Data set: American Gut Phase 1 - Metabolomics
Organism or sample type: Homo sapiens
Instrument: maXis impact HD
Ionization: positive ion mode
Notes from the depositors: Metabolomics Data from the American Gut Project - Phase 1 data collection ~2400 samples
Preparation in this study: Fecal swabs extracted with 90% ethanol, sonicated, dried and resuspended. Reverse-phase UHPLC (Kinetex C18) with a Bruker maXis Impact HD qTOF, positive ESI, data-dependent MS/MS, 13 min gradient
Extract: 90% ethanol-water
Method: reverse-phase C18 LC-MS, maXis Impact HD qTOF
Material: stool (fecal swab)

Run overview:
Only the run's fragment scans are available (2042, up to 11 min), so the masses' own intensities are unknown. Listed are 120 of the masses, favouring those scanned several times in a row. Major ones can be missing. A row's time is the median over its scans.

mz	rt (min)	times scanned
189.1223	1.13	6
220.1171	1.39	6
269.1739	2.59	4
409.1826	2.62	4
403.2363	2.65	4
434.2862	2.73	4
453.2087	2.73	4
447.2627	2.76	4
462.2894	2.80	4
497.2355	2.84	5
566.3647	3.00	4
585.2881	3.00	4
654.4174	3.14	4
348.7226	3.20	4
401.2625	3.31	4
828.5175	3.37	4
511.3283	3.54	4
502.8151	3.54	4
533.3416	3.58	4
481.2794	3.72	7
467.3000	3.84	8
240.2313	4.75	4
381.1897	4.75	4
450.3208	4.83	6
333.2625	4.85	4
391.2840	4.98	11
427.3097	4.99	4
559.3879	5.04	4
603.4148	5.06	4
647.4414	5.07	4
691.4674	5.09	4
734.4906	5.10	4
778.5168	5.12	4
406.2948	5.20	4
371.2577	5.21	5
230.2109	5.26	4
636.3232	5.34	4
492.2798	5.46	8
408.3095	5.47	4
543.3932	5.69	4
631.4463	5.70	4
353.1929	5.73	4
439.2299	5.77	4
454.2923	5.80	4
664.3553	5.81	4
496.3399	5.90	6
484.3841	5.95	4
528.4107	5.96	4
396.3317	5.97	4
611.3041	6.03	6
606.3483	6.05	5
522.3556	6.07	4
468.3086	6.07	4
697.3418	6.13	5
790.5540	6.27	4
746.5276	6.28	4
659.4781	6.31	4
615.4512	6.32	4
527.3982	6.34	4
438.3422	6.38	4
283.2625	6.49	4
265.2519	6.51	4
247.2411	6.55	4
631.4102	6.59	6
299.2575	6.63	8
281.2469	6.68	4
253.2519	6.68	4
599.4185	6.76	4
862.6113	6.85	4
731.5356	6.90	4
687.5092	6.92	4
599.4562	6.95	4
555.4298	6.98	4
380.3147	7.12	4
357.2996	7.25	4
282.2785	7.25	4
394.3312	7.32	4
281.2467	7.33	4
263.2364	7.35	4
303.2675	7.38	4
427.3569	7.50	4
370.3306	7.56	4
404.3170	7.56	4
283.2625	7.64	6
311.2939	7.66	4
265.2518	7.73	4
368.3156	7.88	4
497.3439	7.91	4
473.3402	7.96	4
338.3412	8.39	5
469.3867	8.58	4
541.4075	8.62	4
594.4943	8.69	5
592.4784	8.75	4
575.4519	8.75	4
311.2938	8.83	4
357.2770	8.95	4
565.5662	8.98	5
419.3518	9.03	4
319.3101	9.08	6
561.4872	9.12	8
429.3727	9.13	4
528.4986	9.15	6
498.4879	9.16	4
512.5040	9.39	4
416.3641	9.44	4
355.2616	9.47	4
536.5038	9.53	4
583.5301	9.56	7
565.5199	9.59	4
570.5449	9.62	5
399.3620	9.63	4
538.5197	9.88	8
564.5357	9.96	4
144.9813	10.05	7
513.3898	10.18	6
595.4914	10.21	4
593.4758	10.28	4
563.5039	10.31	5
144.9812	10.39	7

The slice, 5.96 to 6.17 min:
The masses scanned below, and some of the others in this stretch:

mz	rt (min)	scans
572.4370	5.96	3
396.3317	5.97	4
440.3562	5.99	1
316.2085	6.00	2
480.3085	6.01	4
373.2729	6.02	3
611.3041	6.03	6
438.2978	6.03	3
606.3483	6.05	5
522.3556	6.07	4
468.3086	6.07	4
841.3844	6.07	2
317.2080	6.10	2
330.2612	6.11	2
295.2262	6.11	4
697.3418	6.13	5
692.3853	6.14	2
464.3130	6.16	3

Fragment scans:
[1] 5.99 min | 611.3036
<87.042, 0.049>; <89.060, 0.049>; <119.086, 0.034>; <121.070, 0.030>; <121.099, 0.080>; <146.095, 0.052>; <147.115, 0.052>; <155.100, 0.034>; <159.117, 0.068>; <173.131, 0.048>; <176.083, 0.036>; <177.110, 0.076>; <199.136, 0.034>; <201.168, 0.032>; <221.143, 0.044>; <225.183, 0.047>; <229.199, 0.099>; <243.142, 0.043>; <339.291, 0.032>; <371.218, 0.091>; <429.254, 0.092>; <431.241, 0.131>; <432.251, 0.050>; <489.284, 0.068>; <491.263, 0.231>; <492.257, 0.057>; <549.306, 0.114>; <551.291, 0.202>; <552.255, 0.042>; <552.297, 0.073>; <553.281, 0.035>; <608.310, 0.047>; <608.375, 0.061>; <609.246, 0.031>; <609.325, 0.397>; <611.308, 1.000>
Losses from the precursor: C6H12O6 to 431.241. Low-mass fragments fit 173.131 C13H17+, 147.115 C11H15+, 146.095 C10H12N+. No confident formula. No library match.

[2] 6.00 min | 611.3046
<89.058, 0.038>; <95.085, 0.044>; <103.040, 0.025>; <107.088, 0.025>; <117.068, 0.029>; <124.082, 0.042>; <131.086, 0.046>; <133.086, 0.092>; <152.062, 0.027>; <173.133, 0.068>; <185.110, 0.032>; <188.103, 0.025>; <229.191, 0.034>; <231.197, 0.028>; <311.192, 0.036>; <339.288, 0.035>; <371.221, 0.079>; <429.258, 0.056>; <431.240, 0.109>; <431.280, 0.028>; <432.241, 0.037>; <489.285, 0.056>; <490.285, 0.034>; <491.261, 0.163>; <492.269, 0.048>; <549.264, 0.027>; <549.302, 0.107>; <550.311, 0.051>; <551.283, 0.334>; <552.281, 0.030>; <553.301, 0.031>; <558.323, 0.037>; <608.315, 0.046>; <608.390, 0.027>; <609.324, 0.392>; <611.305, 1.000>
Losses from the precursor: C2H4O2 to 551.283, C6H12O6 to 431.240. Low-mass fragments fit 95.085 C7H11+, 89.058 C4H9O2+. No confident formula. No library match.

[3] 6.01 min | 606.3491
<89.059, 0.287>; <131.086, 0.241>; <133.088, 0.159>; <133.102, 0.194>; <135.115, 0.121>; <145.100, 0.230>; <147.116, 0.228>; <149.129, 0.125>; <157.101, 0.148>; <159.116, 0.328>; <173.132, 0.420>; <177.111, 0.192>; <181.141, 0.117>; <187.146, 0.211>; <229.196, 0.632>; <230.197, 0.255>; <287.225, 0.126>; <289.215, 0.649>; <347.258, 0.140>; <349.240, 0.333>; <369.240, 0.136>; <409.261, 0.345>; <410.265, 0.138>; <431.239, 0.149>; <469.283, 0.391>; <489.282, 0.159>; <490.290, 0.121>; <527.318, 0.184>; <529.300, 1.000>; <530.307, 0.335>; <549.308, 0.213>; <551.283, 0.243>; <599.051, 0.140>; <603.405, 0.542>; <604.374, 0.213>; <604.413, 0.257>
Tentative composition C29H52NO12+. A better scan would help confirm this.

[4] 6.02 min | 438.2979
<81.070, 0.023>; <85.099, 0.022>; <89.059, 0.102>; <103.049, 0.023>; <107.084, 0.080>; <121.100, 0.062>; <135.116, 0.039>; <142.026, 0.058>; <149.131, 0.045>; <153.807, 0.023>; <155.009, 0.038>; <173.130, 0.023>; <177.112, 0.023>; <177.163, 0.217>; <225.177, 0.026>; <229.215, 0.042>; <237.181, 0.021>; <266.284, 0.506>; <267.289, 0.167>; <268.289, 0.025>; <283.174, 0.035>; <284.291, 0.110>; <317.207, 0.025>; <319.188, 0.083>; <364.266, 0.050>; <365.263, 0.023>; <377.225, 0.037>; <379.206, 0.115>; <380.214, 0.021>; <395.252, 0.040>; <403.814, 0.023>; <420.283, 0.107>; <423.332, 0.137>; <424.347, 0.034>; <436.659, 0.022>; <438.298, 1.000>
Low-mass fragments fit 149.131 C11H17+, 135.116 C10H15+, 121.100 C9H13+, 89.059 C4H9O2+. Commonly read as 89.059 (polyethylene glycol unit), though other structures fit. No confident formula. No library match.

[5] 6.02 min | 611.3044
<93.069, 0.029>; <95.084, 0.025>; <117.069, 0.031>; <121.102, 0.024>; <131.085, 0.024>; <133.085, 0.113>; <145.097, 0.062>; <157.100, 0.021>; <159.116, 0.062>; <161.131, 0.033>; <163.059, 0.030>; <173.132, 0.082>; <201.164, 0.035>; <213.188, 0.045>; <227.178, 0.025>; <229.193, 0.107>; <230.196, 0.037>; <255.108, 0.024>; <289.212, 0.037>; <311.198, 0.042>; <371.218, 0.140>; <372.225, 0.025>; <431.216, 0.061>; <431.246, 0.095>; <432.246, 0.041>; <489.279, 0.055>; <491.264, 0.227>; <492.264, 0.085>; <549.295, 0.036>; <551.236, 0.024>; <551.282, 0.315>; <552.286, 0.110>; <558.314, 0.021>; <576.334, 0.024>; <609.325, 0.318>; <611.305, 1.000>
Losses from the precursor: C2H4O2 to 551.282. Low-mass fragments fit 173.132 C13H17+, 161.131 C12H17+, 159.116 C12H15+, 117.069 C9H9+, 93.069 C7H9+. No confident formula. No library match.

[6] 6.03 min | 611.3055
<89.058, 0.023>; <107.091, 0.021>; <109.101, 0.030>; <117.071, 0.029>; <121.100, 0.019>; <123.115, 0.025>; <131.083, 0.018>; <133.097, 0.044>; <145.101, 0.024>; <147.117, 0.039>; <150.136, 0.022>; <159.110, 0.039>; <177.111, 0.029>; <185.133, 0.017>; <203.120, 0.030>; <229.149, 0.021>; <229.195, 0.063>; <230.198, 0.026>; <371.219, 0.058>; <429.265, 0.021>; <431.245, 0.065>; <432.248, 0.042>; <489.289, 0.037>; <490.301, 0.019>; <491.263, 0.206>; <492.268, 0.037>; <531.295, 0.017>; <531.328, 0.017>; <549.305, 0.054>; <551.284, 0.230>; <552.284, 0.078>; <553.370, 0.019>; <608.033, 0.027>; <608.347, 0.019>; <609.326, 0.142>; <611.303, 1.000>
Losses from the precursor: C2H4O2 to 551.284. Tentative composition C29H48NaO12+. A better scan would help confirm this. Estimated probability 0.80.

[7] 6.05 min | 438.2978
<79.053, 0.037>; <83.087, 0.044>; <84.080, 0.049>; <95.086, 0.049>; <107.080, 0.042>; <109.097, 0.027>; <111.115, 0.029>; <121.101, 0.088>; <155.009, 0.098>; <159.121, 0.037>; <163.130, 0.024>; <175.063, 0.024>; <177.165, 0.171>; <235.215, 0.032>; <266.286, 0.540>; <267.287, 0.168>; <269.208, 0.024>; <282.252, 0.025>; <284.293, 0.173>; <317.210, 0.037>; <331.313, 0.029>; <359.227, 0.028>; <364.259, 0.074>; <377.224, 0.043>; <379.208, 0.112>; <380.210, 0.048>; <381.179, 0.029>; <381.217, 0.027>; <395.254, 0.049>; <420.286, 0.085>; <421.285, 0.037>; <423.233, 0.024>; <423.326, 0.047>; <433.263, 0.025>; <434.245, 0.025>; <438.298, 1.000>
Losses from the precursor: H2O to 420.286. Composition C21H45NO6P+; not identified further.

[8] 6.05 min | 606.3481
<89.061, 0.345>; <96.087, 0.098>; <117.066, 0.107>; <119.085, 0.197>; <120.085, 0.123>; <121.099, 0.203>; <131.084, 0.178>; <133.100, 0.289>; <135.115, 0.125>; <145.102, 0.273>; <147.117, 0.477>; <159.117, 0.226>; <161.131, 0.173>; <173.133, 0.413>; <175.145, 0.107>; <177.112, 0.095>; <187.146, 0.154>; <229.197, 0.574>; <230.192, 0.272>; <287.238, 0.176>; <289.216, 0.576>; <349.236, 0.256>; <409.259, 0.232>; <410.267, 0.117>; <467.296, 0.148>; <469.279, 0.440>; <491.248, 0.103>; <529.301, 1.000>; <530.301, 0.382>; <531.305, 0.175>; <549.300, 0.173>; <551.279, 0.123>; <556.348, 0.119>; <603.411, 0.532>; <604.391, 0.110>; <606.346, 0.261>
Tentative composition C29H52NO12+. A better scan would help confirm this.

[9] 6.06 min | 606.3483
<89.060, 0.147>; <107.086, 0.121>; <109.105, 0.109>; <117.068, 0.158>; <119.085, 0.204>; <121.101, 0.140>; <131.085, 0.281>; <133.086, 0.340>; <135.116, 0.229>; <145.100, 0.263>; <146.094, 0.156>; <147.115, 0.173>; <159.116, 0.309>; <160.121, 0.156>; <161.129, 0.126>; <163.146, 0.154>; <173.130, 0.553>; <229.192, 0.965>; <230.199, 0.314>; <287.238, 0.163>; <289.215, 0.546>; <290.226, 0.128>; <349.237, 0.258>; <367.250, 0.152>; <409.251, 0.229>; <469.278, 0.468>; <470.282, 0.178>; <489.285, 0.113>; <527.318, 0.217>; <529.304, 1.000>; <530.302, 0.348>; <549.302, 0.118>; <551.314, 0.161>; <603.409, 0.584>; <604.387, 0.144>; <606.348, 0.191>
Tentative composition C29H52NO12+. A better scan would help confirm this.

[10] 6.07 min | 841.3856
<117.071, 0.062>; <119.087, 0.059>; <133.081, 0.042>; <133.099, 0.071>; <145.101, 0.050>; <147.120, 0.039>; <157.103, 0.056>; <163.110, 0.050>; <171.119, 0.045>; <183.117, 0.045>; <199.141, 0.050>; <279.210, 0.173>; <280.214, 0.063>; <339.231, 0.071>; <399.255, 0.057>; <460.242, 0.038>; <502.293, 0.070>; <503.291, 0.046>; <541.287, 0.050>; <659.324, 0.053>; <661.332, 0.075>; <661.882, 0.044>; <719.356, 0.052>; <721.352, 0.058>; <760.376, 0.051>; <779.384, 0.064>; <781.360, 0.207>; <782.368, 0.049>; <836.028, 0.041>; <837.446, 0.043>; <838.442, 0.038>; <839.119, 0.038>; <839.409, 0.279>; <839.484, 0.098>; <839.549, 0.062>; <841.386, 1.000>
Losses from the precursor: C2H4O2 to 781.360. Low-mass fragments fit 145.101 C11H13+. No confident formula. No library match.

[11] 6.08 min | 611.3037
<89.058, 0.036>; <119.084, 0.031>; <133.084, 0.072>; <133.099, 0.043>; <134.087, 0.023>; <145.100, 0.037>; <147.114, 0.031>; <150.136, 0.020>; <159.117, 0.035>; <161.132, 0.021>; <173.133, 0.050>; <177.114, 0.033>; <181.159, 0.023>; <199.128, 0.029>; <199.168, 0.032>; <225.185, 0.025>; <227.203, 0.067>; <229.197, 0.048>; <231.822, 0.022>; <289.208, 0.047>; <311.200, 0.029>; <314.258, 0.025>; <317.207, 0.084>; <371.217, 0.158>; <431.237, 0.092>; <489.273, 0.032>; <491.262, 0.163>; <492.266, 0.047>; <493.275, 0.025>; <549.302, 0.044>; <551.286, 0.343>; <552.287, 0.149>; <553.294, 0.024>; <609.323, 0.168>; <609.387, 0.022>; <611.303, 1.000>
Losses from the precursor: C6H12O6 to 431.237. Tentative composition C29H48NaO12+. A better scan would help confirm this.

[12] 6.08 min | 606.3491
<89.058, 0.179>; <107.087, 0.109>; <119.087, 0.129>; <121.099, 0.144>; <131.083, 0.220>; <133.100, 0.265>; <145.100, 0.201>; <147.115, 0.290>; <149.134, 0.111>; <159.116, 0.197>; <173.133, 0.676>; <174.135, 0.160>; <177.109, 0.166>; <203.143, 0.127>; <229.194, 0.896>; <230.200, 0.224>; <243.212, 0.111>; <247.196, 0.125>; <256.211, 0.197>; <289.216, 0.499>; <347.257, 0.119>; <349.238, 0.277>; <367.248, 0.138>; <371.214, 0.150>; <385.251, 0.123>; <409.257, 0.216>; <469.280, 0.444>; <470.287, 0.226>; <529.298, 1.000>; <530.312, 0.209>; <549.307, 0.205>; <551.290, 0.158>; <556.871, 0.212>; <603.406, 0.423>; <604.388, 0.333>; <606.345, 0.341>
Tentative composition C29H52NO12+. A better scan would help confirm this. Estimated probability 0.81.

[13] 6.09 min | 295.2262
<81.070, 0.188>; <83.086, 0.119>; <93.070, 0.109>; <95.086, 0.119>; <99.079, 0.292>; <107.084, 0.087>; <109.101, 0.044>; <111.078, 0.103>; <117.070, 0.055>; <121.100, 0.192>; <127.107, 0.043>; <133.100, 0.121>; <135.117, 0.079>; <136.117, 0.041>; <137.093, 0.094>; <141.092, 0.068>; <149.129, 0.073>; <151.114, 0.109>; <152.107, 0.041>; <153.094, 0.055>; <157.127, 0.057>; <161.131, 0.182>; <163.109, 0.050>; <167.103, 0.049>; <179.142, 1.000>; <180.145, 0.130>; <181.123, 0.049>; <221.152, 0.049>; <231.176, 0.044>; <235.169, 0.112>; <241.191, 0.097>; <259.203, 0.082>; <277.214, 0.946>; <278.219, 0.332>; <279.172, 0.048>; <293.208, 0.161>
Losses from the precursor: H2O to 277.214. Tentatively the lipid FA 18:3;O (C18H30O3, [M+H]+). Estimated probability 0.51.

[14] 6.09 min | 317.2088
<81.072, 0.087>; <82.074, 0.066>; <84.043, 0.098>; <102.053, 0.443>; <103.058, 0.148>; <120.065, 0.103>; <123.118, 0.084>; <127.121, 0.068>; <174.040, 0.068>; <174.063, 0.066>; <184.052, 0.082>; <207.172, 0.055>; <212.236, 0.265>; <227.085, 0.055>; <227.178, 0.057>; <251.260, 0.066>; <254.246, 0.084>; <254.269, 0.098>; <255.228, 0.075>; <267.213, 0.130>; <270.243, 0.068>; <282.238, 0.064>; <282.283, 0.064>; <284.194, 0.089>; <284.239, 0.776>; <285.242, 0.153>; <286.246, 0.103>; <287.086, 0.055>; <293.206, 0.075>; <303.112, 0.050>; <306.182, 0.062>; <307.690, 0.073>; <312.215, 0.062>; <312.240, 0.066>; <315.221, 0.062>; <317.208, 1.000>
Elutes with scan 13, and the two masses fit one molecule, C18H30O3, as [M+H]+ there and [M+Na]+ here. From this scan alone: Tentative composition C20H29O3+. A better scan would help confirm this. Some main peaks are unassigned, so the spectrum may be mixed.

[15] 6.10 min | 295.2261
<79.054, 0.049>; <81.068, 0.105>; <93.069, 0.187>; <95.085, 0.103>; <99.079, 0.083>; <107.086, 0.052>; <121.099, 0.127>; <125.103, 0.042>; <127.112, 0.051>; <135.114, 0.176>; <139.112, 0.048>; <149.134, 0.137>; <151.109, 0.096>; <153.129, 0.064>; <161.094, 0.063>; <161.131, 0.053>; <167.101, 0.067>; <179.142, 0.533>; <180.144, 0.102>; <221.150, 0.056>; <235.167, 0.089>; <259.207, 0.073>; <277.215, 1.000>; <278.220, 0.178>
Losses from the precursor: H2O to 277.215. Composition C18H31O3+; not identified further. A better scan would help confirm this. Estimated probability 0.98.

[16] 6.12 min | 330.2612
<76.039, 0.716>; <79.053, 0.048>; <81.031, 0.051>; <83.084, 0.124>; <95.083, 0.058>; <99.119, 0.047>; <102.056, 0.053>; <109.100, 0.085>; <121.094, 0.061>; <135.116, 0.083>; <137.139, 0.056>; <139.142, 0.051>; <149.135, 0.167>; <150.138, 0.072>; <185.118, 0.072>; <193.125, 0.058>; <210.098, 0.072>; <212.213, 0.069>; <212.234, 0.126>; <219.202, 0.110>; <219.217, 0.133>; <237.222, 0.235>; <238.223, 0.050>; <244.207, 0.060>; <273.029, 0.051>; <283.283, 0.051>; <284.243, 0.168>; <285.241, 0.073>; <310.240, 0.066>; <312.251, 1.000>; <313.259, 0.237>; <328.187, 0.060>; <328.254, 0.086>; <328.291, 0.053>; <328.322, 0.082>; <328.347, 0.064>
Losses from the precursor: H2O to 312.251. Tentatively 3-hydroxyhexadecanoyl glycine, CCCCCCCCCCCCCC(O)CC(=O)NCC(=O)O or a related isomer (C18H35NO4, [M+H]+). A better scan would help confirm this. Estimated probability 0.54.
Candidates for C18H35NO4 [M+H]+, with the chance of each: 19% 3-hydroxyhexadecanoyl glycine, CCCCCCCCCCCCCC(O)CC(=O)NCC(=O)O | 81% none of these

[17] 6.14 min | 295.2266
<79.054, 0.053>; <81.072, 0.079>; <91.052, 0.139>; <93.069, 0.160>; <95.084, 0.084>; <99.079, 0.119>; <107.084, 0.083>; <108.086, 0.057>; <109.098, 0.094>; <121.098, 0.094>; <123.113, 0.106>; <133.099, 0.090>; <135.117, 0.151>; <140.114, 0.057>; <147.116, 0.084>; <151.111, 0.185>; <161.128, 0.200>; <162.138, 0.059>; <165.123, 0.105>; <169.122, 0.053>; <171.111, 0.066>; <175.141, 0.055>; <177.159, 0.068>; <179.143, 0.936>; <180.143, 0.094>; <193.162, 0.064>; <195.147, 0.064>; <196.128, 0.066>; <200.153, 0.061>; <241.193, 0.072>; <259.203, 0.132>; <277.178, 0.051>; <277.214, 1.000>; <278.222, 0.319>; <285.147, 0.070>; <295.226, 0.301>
Losses from the precursor: H2O to 277.214, 2 H2O to 259.203. Composition C18H31O3+; not identified further. A better scan would help confirm this. Estimated probability 0.98.

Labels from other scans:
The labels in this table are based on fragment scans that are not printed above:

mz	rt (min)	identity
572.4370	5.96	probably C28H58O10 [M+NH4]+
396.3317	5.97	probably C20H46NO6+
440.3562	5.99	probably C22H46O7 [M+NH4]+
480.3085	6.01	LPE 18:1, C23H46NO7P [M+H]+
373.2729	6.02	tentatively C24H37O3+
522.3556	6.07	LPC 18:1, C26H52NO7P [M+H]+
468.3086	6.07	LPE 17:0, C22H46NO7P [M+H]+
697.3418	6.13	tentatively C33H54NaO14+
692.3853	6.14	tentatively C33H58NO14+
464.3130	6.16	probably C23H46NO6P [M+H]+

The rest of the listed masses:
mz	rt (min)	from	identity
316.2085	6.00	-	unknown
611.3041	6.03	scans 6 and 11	tentatively C29H48NaO12+
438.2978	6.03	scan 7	probably C21H45NO6P+
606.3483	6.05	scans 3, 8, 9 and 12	tentatively C29H52NO12+
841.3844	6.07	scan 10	unknown
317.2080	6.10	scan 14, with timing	tentatively C20H29O3+ (the spectrum may be mixed), though it may just be [M+Na]+ of the molecule that gives 295.2262 (tentatively FA 18:3;O)
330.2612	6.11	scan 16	tentatively 3-hydroxyhexadecanoyl glycine or an isomer, C18H35NO4 [M+H]+
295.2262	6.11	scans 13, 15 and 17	tentatively FA 18:3;O, C18H30O3 [M+H]+